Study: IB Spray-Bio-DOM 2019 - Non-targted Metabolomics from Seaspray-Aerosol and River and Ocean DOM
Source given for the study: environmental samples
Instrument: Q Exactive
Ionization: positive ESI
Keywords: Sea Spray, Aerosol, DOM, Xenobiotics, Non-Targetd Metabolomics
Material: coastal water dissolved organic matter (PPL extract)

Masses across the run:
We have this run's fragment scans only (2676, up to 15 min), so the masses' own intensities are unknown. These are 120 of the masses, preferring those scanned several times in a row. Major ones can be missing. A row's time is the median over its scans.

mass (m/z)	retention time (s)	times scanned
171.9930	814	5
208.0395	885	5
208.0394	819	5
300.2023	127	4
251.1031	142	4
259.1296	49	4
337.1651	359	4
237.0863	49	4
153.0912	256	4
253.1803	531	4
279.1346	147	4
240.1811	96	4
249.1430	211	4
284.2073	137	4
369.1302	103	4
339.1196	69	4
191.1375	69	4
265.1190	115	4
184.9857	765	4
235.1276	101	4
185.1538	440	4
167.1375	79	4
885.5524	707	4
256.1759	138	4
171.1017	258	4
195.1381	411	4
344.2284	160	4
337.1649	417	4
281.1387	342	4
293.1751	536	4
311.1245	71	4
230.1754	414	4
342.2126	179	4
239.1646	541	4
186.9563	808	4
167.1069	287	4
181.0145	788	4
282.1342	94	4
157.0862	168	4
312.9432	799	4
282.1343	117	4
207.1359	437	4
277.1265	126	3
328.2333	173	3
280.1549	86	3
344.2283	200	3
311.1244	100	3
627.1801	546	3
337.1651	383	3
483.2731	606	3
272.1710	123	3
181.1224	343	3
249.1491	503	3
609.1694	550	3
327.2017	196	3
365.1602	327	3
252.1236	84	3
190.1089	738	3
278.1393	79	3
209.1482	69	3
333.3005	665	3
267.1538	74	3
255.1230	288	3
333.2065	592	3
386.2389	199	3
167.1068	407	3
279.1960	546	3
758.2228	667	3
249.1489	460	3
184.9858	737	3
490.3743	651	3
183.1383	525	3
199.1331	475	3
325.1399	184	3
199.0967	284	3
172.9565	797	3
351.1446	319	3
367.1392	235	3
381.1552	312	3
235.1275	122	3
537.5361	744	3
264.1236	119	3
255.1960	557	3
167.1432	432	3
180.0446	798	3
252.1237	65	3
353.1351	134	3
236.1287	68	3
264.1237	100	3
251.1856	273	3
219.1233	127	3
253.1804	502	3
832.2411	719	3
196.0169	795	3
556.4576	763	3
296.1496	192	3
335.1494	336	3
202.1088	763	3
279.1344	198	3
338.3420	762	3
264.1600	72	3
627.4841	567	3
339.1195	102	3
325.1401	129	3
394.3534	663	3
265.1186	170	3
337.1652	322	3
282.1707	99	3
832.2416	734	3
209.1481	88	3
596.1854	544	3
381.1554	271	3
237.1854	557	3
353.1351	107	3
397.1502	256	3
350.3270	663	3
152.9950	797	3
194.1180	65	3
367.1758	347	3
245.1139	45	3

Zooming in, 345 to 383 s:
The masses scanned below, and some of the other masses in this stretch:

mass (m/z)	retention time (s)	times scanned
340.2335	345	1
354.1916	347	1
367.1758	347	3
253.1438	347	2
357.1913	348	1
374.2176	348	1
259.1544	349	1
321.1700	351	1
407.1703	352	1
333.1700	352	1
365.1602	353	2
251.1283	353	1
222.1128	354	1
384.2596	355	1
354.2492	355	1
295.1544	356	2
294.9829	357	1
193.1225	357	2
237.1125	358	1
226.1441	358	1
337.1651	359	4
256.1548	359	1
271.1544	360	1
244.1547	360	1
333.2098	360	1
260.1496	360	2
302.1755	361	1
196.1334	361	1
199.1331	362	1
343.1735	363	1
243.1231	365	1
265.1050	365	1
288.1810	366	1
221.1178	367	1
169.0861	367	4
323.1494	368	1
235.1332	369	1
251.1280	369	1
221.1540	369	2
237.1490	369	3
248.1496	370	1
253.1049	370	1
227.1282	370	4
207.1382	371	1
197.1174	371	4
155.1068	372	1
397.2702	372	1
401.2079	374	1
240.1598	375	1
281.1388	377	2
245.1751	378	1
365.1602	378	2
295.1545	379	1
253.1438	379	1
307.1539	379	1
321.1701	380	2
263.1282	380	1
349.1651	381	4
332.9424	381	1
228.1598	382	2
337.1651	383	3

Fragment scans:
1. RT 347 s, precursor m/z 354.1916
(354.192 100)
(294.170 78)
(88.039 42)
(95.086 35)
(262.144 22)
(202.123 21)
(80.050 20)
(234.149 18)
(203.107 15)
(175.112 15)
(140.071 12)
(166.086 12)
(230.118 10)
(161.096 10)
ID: Ion formula C18H28NO6+; adduct and structure open.
Annotated peaks:
- 354.192 = precursor
- 294.170 = C16H24NO4+ (loss of C2H4O2)
- 262.144 = C15H20NO3+ (loss of C3H8O3)
- 234.149 = C14H20NO2+
- 203.107 = C13H15O2+
- 202.123 = C13H16NO+
- 175.112 = C12H15O+
- 166.086 = C9H12NO2+
- 161.096 = C11H13O+
- 140.071 = C7H10NO2+
- 95.086 = C7H11+
- 88.039 = C3H6NO2+
- 80.050 = C5H6N+

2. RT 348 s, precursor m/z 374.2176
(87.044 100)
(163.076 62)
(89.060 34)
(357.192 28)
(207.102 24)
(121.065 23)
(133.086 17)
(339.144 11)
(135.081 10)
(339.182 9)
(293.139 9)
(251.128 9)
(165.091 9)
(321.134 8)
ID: Ion C18H32NO7+, likely [M+NH4]+ of C18H28O7; structure open.
Possible structures for C18H28O7 [M+NH4]+ (probability):
- CC(=O)c1ccc(OCCOCCOCCOCCOCCO)cc1 (in silico) 9%
- c1ccc2c(c1)OCCOCCOCCOCCOCCOCCO2 4%
- none of these 87%
Annotated peaks:
- 357.192 = C18H29O7+ (loss of NH3)
- 339.182 = C18H27O6+ (loss of H2O + NH3)
- 293.139 = C16H21O5+
- 165.091 = C10H13O2+
- 163.076 = C10H11O2+
- 135.081 = C9H11O+
- 133.086 = C6H13O3+
- 121.065 = C8H9O+
- 89.060 = C4H9O2+
- 87.044 = C4H7O2+

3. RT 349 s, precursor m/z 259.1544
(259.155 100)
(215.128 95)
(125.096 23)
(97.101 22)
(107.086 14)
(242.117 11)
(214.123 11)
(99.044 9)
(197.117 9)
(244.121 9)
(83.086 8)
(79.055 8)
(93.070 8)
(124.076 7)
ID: [M+H]+ of C13H22O5; a weak lead is 1,4,7-trioxacyclohexadecane-8,16-dione, O=C1CCCCCCCC(=O)OCCOCCO1 or something close to it.
Possible structures (probability):
- 1,4,7-trioxacyclohexadecane-8,16-dione, O=C1CCCCCCCC(=O)OCCOCCO1 as [M+H]+ 37%
- 9-[2-(2-hydroxyethoxy)ethoxy]-9-oxononanoic acid, O=C(O)CCCCCCCC(=O)OCCOCCO as [M+H-H2O]+ 5%
- bis(2-hydroxyethyl) nonanedioate, O=C(CCCCCCCC(=O)OCCO)OCCO as [M+H-H2O]+ 4%
- none of these 54%
Annotated peaks:
- 259.155 = precursor
- 215.128 = C11H19O4+ (loss of C2H4O)
- 197.117 = C11H17O3+ (loss of C2H6O2)
- 125.096 = C8H13O+
- 107.086 = C8H11+
- 99.044 = C5H7O2+
- 97.101 = C7H13+
- 93.070 = C7H9+
- 83.086 = C6H11+
- 79.055 = C6H7+

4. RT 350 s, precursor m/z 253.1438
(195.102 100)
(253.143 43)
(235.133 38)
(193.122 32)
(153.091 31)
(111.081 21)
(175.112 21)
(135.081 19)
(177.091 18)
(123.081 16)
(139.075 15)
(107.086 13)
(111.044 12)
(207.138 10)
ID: Ion formula C14H21O4+; adduct and structure open.
Possible structures for C14H20O4 [M+H]+ (probability):
- 3,3,6,6,8,8-hexamethyl-4H-1,2-benzodioxine-5,7-dione, CC1(C)CC2=C(OO1)C(C)(C)C(=O)C(C)(C)C2=O 6%
- 9,9-dimethyl-8-(3-oxobutyl)-2-oxaspiro[4.4]nonane-1,7-dione, CC(=O)CCC1C(=O)CC2(CCOC2=O)C1(C)C 5%
- CC1CCC2CC(=O)OC3OC4(C)CCC1C23O4 3%
- none of these 86%
Annotated peaks:
- 253.143 = precursor
- 235.133 = C14H19O3+ (loss of H2O)
- 207.138 = C13H19O2+ (loss of CH2O2)
- 195.102 = C11H15O3+ (loss of C3H6O)
- 193.122 = C12H17O2+ (loss of C2H4O2)
- 177.091 = C11H13O2+ (loss of C3H8O2)
- 175.112 = C12H15O+ (loss of C2H6O3)
- 153.091 = C9H13O2+
- 139.075 = C8H11O2+
- 135.081 = C9H11O+
- 111.081 = C7H11O+
- 111.044 = C6H7O2+
- 107.086 = C8H11+

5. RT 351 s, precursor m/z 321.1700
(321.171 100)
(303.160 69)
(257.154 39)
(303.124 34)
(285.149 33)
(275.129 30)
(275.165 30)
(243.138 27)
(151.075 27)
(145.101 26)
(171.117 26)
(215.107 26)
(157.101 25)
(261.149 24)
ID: Ion C18H25O5+, likely [M+H]+ of C18H24O5; structure open.
Annotated peaks:
- 321.171 = precursor
- 303.160 = C18H23O4+ (loss of H2O)
- 285.149 = C18H21O3+ (loss of 2 H2O)
- 275.165 = C17H23O3+ (loss of CH2O2)
- 275.129 = C16H19O4+ (loss of C2H6O)
- 261.149 = C16H21O3+ (loss of C2H4O2)
- 257.154 = C17H21O2+ (loss of CH2O2 + H2O)
- 243.138 = C16H19O2+ (loss of C2H6O3)
- 215.107 = C14H15O2+
- 171.117 = C13H15+
- 157.101 = C12H13+
- 151.075 = C9H11O2+
- 145.101 = C11H13+

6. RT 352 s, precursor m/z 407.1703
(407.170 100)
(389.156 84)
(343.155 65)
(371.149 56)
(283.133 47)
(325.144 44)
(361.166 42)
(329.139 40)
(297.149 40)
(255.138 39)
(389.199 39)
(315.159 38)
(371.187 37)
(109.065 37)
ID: Ion C21H27O8+, likely [M+H]+ of C21H26O8; structure open.
Annotated peaks:
- 407.170 = precursor
- 371.149 = C21H23O6+ (loss of 2 H2O)
- 361.166 = C20H25O6+ (loss of CH2O2)
- 343.155 = C20H23O5+ (loss of CH2O2 + H2O)
- 329.139 = C19H21O5+ (loss of C2H6O3)
- 325.144 = C20H21O4+
- 315.159 = C19H23O4+ (loss of C2H4O4)
- 297.149 = C19H21O3+
- 283.133 = C18H19O3+
- 255.138 = C17H19O2+
- 109.065 = C7H9O+

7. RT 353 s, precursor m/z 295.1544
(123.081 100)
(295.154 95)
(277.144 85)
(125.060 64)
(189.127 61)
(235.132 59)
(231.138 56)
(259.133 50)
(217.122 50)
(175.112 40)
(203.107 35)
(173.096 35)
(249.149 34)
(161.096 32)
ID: Ion C16H23O5+, likely [M+H]+ of C16H22O5; structure open.
Annotated peaks:
- 295.154 = precursor
- 277.144 = C16H21O4+ (loss of H2O)
- 259.133 = C16H19O3+ (loss of 2 H2O)
- 249.149 = C15H21O3+ (loss of CH2O2)
- 235.132 = C14H19O3+ (loss of C2H4O2)
- 231.138 = C15H19O2+ (loss of CH2O2 + H2O)
- 217.122 = C14H17O2+ (loss of C2H6O3)
- 203.107 = C13H15O2+ (loss of C3H8O3)
- 189.127 = C13H17O+
- 175.112 = C12H15O+
- 173.096 = C12H13O+
- 161.096 = C11H13O+
- 125.060 = C7H9O2+

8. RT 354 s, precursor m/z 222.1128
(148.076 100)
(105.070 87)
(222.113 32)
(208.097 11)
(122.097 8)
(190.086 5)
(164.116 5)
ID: Ion C12H16NO3+, likely [M+H]+ of C12H15NO3; structure open.
Possible structures for C12H15NO3 [M+H]+ (probability):
- methyl 3-oxo-3-(2-phenylethylamino)propanoate, COC(=O)CC(=O)NCCc1ccccc1 18%
- O=C(O)CCC(=O)NCCc1ccccc1 4%
- none of these 78%
Annotated peaks:
- 222.113 = precursor
- 208.097 = C11H14NO3+ (loss of CH2)
- 190.086 = C11H12NO2+ (loss of CH4O)
- 148.076 = C9H10NO+ (loss of C3H6O2)
- 122.097 = C8H12N+
- 105.070 = C8H9+

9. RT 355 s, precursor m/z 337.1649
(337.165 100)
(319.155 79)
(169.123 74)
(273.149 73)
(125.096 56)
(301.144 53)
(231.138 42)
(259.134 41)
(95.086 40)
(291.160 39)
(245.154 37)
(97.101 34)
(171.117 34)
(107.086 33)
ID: Ion formula C18H25O6+; adduct and structure open.
Annotated peaks:
- 337.165 = precursor
- 319.155 = C18H23O5+ (loss of H2O)
- 301.144 = C18H21O4+ (loss of 2 H2O)
- 291.160 = C17H23O4+ (loss of CH2O2)
- 273.149 = C17H21O3+ (loss of CH2O2 + H2O)
- 259.134 = C16H19O3+ (loss of C2H6O3)
- 245.154 = C16H21O2+ (loss of C2H4O4)
- 231.138 = C15H19O2+
- 171.117 = C13H15+
- 169.123 = C10H17O2+
- 125.096 = C8H13O+
- 107.086 = C8H11+
- 97.101 = C7H13+
- 95.086 = C7H11+

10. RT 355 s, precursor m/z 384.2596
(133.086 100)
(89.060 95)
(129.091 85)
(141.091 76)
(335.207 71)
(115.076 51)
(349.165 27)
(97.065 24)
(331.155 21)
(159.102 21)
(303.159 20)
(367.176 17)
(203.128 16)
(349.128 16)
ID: Ion C17H38NO8+, likely [M+NH4]+ of C17H34O8; structure open.
Annotated peaks:
- 335.207 = C16H31O7+
- 203.128 = C10H19O4+
- 159.102 = C8H15O3+
- 141.091 = C8H13O2+
- 133.086 = C6H13O3+
- 129.091 = C7H13O2+
- 115.076 = C6H11O2+
- 97.065 = C6H9O+
- 89.060 = C4H9O2+

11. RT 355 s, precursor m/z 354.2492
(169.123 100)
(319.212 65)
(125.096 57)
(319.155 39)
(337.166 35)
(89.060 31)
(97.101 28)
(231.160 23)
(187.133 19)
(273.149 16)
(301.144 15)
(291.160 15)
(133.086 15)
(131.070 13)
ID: Ion C16H36NO7+, likely [M+NH4]+ of C16H32O7; structure open. This scan alone may not settle the call.
Annotated peaks:
- 319.212 = C16H31O6+ (loss of H2O + NH3)
- 187.133 = C10H19O3+
- 169.123 = C10H17O2+
- 133.086 = C6H13O3+
- 131.070 = C6H11O3+
- 125.096 = C8H13O+
- 97.101 = C7H13+
- 89.060 = C4H9O2+

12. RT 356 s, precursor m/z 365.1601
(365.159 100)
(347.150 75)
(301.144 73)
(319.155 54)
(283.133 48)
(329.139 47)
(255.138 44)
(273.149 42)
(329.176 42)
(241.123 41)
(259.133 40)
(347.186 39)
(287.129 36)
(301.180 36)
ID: Ion C19H25O7+, likely [M+H]+ of C19H24O7; structure open.
Annotated peaks:
- 365.159 = precursor
- 347.150 = C19H23O6+ (loss of H2O)
- 329.139 = C19H21O5+ (loss of 2 H2O)
- 319.155 = C18H23O5+ (loss of CH2O2)
- 301.144 = C18H21O4+ (loss of CH2O2 + H2O)
- 287.129 = C17H19O4+ (loss of C2H6O3)
- 283.133 = C18H19O3+
- 273.149 = C17H21O3+ (loss of C2H4O4)
- 259.133 = C16H19O3+
- 255.138 = C17H19O2+
- 241.123 = C16H17O2+

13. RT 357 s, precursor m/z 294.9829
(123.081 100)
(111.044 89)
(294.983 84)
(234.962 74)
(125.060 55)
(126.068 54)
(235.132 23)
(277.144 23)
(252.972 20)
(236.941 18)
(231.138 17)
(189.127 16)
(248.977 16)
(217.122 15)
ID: Mass differences fit C2H2O to 252.972, CH2O2 to 248.977, C2H4O2 to 234.962.

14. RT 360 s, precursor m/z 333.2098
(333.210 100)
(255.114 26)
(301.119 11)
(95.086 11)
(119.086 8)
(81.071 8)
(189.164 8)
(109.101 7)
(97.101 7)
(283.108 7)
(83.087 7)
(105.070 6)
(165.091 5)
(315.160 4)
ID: Fragments with one fitting formula: 119.086 C9H11+, 109.101 C8H13+, 105.070 C8H9+, 97.101 C7H13+, 95.086 C7H11+.

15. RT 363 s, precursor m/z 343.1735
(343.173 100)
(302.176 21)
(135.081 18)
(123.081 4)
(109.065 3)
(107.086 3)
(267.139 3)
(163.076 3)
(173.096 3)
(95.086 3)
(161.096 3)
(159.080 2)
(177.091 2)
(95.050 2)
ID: Likely calcium adduct ion: CaC15H31N2O2S+.

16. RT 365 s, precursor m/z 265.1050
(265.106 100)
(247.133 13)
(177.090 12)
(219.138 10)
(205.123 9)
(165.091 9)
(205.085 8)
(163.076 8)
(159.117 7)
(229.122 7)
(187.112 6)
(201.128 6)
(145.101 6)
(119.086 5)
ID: Ion C12H18NaO5+, likely [M+Na]+ of C12H18O5; structure open.
Annotated peaks:
- 265.106 = precursor
- 177.090 = C9H14NaO2+ (loss of C3H4O3)
- 165.091 = C10H13O2+
- 163.076 = C10H11O2+
- 145.101 = C11H13+
- 119.086 = C9H11+

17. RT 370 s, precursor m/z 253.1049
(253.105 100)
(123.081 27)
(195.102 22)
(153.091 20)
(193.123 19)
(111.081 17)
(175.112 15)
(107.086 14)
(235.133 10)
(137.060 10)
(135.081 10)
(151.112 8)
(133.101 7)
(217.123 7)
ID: Best ion formula, uncertain: C11H18NaO5+.
Annotated peaks:
- 253.105 = precursor
- 195.102 = C11H15O3+
- 153.091 = C9H13O2+
- 151.112 = C10H15O+
- 137.060 = C8H9O2+
- 135.081 = C9H11O+
- 133.101 = C10H13+
- 111.081 = C7H11O+
- 107.086 = C8H11+

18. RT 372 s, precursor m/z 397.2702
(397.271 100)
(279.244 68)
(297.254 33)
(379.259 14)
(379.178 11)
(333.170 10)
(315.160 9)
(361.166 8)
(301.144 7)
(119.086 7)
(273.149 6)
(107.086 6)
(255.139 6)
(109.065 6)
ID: Ion C21H37N2O5+, likely [M+H]+ of C21H36N2O5; structure open.
Annotated peaks:
- 397.271 = precursor
- 379.259 = C21H35N2O4+ (loss of H2O)
- 297.254 = C17H33N2O2+
- 279.244 = C17H31N2O+
- 119.086 = C9H11+
- 109.065 = C7H9O+
- 107.086 = C8H11+

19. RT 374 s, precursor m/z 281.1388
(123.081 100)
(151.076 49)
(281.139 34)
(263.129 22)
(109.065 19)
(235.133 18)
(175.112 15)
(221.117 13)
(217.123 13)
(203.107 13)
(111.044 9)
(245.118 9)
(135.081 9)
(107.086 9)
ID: Level 3: related to the [M+H]+ ion of 1,2-Dihydro-alpha-santonin, CC1=C2C3OC(=O)C(C)C3CCC2(C)CCC1=O, with +O2 (+31.9898 Da). That gives C15H20O5 ([M+H]+). The link is tentative.
Annotated peaks:
- 281.139 = precursor
- 263.129 = C15H19O4+ (loss of H2O)
- 235.133 = C14H19O3+ (loss of CH2O2)
- 221.117 = C13H17O3+ (loss of C2H4O2)
- 217.123 = C14H17O2+ (loss of CH2O2 + H2O)
- 175.112 = C12H15O+
- 151.076 = C9H11O2+
- 135.081 = C9H11O+
- 109.065 = C7H9O+
- 107.086 = C8H11+

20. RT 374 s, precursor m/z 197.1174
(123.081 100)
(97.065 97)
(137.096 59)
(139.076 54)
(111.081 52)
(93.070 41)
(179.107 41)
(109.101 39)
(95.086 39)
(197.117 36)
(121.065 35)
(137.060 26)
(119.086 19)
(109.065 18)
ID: Ion formula C11H17O3+; adduct and structure open.
Annotated peaks:
- 197.117 = precursor
- 179.107 = C11H15O2+ (loss of H2O)
- 139.076 = C8H11O2+ (loss of C3H6O)
- 137.096 = C9H13O+ (loss of C2H4O2)
- 137.060 = C8H9O2+ (loss of C3H8O)
- 121.065 = C8H9O+ (loss of C3H8O2)
- 119.086 = C9H11+ (loss of C2H6O3)
- 111.081 = C7H11O+ (loss of C4H6O2)
- 109.101 = C8H13+ (loss of C3H4O3)
- 109.065 = C7H9O+ (loss of C4H8O2)
- 97.065 = C6H9O+
- 95.086 = C7H11+
- 93.070 = C7H9+

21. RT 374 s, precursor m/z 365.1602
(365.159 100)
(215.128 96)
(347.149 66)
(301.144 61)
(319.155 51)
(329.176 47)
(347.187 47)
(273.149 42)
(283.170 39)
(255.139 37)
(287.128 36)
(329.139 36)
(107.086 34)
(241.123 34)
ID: Ion C19H25O7+, likely [M+H]+ of C19H24O7; structure open.
Annotated peaks:
- 365.159 = precursor
- 347.149 = C19H23O6+ (loss of H2O)
- 329.139 = C19H21O5+ (loss of 2 H2O)
- 319.155 = C18H23O5+ (loss of CH2O2)
- 301.144 = C18H21O4+ (loss of CH2O2 + H2O)
- 287.128 = C17H19O4+ (loss of C2H6O3)
- 273.149 = C17H21O3+ (loss of C2H4O4)
- 255.139 = C17H19O2+
- 241.123 = C16H17O2+
- 215.128 = C11H19O4+
- 107.086 = C8H11+

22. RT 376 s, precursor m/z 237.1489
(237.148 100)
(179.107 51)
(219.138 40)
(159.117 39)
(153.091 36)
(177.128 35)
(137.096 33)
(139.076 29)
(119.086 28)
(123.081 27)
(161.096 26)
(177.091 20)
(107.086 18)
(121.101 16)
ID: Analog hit: Eremofortin B | C=C(C)C1CC2(C)C(=CC1=O)C1OC1C(O)C2C | [M+H]+ | delta -12.0000 | -C. So [M+H]+ of C14H20O3. The formula is firmer than the structure.
Annotated peaks:
- 237.148 = precursor
- 219.138 = C14H19O2+ (loss of H2O)
- 179.107 = C11H15O2+ (loss of C3H6O)
- 177.128 = C12H17O+ (loss of C2H4O2)
- 177.091 = C11H13O2+ (loss of C3H8O)
- 161.096 = C11H13O+ (loss of C3H8O2)
- 159.117 = C12H15+ (loss of C2H6O3)
- 139.076 = C8H11O2+ (loss of C6H10O)
- 137.096 = C9H13O+
- 119.086 = C9H11+
- 107.086 = C8H11+

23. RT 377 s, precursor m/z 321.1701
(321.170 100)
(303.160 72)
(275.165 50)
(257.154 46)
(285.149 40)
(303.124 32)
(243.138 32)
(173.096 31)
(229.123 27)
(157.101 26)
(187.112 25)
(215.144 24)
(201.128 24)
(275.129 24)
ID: Ion C18H25O5+, likely [M+H]+ of C18H24O5; structure open.
Annotated peaks:
- 321.170 = precursor
- 303.160 = C18H23O4+ (loss of H2O)
- 285.149 = C18H21O3+ (loss of 2 H2O)
- 275.165 = C17H23O3+ (loss of CH2O2)
- 275.129 = C16H19O4+ (loss of C2H6O)
- 257.154 = C17H21O2+ (loss of CH2O2 + H2O)
- 243.138 = C16H19O2+ (loss of C2H6O3)
- 229.123 = C15H17O2+ (loss of C3H8O3)
- 215.144 = C15H19O+
- 201.128 = C14H17O+
- 187.112 = C13H15O+
- 173.096 = C12H13O+
- 157.101 = C12H13+

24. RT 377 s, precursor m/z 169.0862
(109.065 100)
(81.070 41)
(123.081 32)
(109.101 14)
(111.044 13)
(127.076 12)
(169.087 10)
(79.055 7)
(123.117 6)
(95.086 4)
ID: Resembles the [M+H-H2O]+ spectrum of Vanylglycol (COc1cc(C(O)CO)ccc1O, m/z 167.0703); the precursor differs by +H2. That gives C9H13O3+. The formula is firmer than the structure.
Annotated peaks:
- 169.087 = precursor
- 127.076 = C7H11O2+ (loss of C2H2O)
- 111.044 = C6H7O2+ (loss of C3H6O)
- 109.065 = C7H9O+ (loss of C2H4O2)
- 95.086 = C7H11+ (loss of C2H2O3)
- 81.070 = C6H9+ (loss of C3H4O3)
- 79.055 = C6H7+ (loss of C3H6O3)

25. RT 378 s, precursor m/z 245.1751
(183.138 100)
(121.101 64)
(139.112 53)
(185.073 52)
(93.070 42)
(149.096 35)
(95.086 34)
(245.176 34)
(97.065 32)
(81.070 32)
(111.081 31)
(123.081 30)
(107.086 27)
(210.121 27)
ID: Ion C13H25O4+, likely [M+H]+ of C13H24O4; structure open.
Possible structures for C13H24O4 [M+H]+ (probability):
- Brassylic acid, O=C(O)CCCCCCCCCCCC(=O)O 14%
- none of these 86%
Annotated peaks:
- 245.176 = precursor
- 183.138 = C11H19O2+ (loss of C2H6O2)
- 149.096 = C10H13O+
- 139.112 = C9H15O+
- 111.081 = C7H11O+
- 107.086 = C8H11+
- 97.065 = C6H9O+
- 95.086 = C7H11+
- 93.070 = C7H9+
- 81.070 = C6H9+

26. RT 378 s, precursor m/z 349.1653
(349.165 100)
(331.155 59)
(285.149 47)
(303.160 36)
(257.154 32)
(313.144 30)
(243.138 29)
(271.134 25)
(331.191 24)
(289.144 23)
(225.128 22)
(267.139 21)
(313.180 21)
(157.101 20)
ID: Ion formula C19H25O6+; adduct and structure open.
Annotated peaks:
- 349.165 = precursor
- 331.155 = C19H23O5+ (loss of H2O)
- 313.144 = C19H21O4+ (loss of 2 H2O)
- 303.160 = C18H23O4+ (loss of CH2O2)
- 289.144 = C17H21O4+ (loss of C2H4O2)
- 285.149 = C18H21O3+ (loss of CH2O2 + H2O)
- 271.134 = C17H19O3+ (loss of C2H6O3)
- 267.139 = C18H19O2+
- 257.154 = C17H21O2+ (loss of C2H4O4)
- 243.138 = C16H19O2+
- 225.128 = C16H17O+
- 157.101 = C12H13+

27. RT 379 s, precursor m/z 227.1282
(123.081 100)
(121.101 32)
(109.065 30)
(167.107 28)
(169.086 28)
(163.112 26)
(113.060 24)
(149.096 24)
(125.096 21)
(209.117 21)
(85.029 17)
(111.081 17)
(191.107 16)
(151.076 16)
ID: Ion formula C12H19O4+; adduct and structure open.
Annotated peaks:
- 209.117 = C12H17O3+ (loss of H2O)
- 191.107 = C12H15O2+ (loss of 2 H2O)
- 169.086 = C9H13O3+ (loss of C3H6O)
- 167.107 = C10H15O2+ (loss of C2H4O2)
- 163.112 = C11H15O+ (loss of CH2O2 + H2O)
- 151.076 = C9H11O2+ (loss of C3H8O2)
- 149.096 = C10H13O+ (loss of C2H6O3)
- 125.096 = C8H13O+
- 113.060 = C6H9O2+
- 111.081 = C7H11O+
- 109.065 = C7H9O+
- 85.029 = C4H5O2+

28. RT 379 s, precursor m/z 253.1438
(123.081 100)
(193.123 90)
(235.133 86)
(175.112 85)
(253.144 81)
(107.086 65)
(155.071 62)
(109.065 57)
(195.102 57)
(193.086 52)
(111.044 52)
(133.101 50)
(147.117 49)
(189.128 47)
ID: Ion formula C14H21O4+; adduct and structure open.
Annotated peaks:
- 253.144 = precursor
- 235.133 = C14H19O3+ (loss of H2O)
- 195.102 = C11H15O3+ (loss of C3H6O)
- 193.123 = C12H17O2+ (loss of C2H4O2)
- 193.086 = C11H13O3+ (loss of C3H8O)
- 189.128 = C13H17O+ (loss of CH2O2 + H2O)
- 175.112 = C12H15O+ (loss of C2H6O3)
- 155.071 = C8H11O3+ (loss of C6H10O)
- 147.117 = C11H15+
- 133.101 = C10H13+
- 111.044 = C6H7O2+
- 109.065 = C7H9O+
- 107.086 = C8H11+

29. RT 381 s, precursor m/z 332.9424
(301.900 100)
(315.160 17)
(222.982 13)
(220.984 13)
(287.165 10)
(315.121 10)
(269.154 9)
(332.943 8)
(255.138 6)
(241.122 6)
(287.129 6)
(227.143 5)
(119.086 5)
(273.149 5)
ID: Mass differences fit CH5N to 301.900. Fragments with one fitting formula: 119.086 C9H11+.

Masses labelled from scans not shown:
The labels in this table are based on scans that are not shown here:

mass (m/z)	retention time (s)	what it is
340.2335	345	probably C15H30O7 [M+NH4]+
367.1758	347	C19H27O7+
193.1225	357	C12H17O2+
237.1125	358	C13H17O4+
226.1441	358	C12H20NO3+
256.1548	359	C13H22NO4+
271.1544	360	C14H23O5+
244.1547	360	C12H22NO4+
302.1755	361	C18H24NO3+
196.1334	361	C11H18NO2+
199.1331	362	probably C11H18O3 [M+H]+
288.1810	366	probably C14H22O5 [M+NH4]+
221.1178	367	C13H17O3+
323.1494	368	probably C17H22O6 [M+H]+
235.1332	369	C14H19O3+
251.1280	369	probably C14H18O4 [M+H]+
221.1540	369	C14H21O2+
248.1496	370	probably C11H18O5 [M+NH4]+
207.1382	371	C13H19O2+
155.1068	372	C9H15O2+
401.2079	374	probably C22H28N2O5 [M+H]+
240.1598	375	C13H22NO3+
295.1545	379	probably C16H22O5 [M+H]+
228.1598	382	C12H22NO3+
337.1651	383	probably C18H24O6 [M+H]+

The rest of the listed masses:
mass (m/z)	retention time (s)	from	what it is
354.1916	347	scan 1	C18H28NO6+
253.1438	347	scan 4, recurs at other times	C14H21O4+ (perhaps background, or a peak's tail)
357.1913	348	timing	probably [M+H]+ of the molecule that gives 374.2176 (C18H28O7)
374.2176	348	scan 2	probably C18H28O7 [M+NH4]+
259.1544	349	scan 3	tentatively 1,4,7-trioxacyclohexadecane-8,16-dione or an isomer, C13H22O5 [M+H]+, usually a lab contaminant
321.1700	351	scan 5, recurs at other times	probably C18H24O5 [M+H]+ (perhaps background, or a peak's tail)
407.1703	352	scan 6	probably C21H26O8 [M+H]+
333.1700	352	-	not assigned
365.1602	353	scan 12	probably C19H24O7 [M+H]+
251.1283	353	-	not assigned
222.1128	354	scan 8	probably C12H15NO3 [M+H]+
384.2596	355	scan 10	probably C17H34O8 [M+NH4]+
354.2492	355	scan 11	probably C16H32O7 [M+NH4]+
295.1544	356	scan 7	probably C16H22O5 [M+H]+
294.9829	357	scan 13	not assigned
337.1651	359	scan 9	C18H25O6+
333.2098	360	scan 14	not assigned
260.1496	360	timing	probably [M+NH4]+ of the molecule that gives 265.1050 (C12H18O5)
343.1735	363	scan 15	probably a calcium adduct ion
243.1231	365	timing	probably [M+H]+ of the molecule that gives 265.1050 (C12H18O5)
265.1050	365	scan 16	probably C12H18O5 [M+Na]+
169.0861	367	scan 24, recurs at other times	C9H13O3+ (perhaps background, or a peak's tail)
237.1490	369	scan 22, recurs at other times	probably C14H20O3 [M+H]+ (perhaps background, or a peak's tail)
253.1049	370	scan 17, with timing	probably [M+Na]+ of the molecule that gives 248.1496 (C11H18O5)
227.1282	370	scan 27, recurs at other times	C12H19O4+ (perhaps background, or a peak's tail)
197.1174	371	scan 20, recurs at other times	C11H17O3+ (perhaps background, or a peak's tail)
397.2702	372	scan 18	probably C21H36N2O5 [M+H]+
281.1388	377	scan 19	probably C15H20O5 [M+H]+
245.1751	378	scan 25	probably C13H24O4 [M+H]+
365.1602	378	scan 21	probably C19H24O7 [M+H]+
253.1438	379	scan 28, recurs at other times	C14H21O4+ (perhaps background, or a peak's tail)
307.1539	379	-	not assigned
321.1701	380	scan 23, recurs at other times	probably C18H24O5 [M+H]+ (perhaps background, or a peak's tail)
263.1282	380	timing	probably [M+H-H2O]+ of the molecule that gives 281.1388 (C15H20O5)
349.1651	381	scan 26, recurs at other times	C19H25O6+ (perhaps background, or a peak's tail)
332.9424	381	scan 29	not assigned

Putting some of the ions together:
- At 348 s, 2 masses probably come from one molecule, C18H28O7: 374.2176 [M+NH4]+ and 357.1913 [M+H]+.
- At 365 s, 3 masses probably come from one molecule, C12H18O5: 265.1050 [M+Na]+, 243.1231 [M+H]+ and 260.1496 [M+NH4]+.
- At 370 s, 2 masses probably come from one molecule, C11H18O5: 248.1496 [M+NH4]+ and 253.1049 [M+Na]+.
- At 377 s, 2 masses probably come from one molecule, C15H20O5: 281.1388 [M+H]+ and 263.1282 [M+H-H2O]+.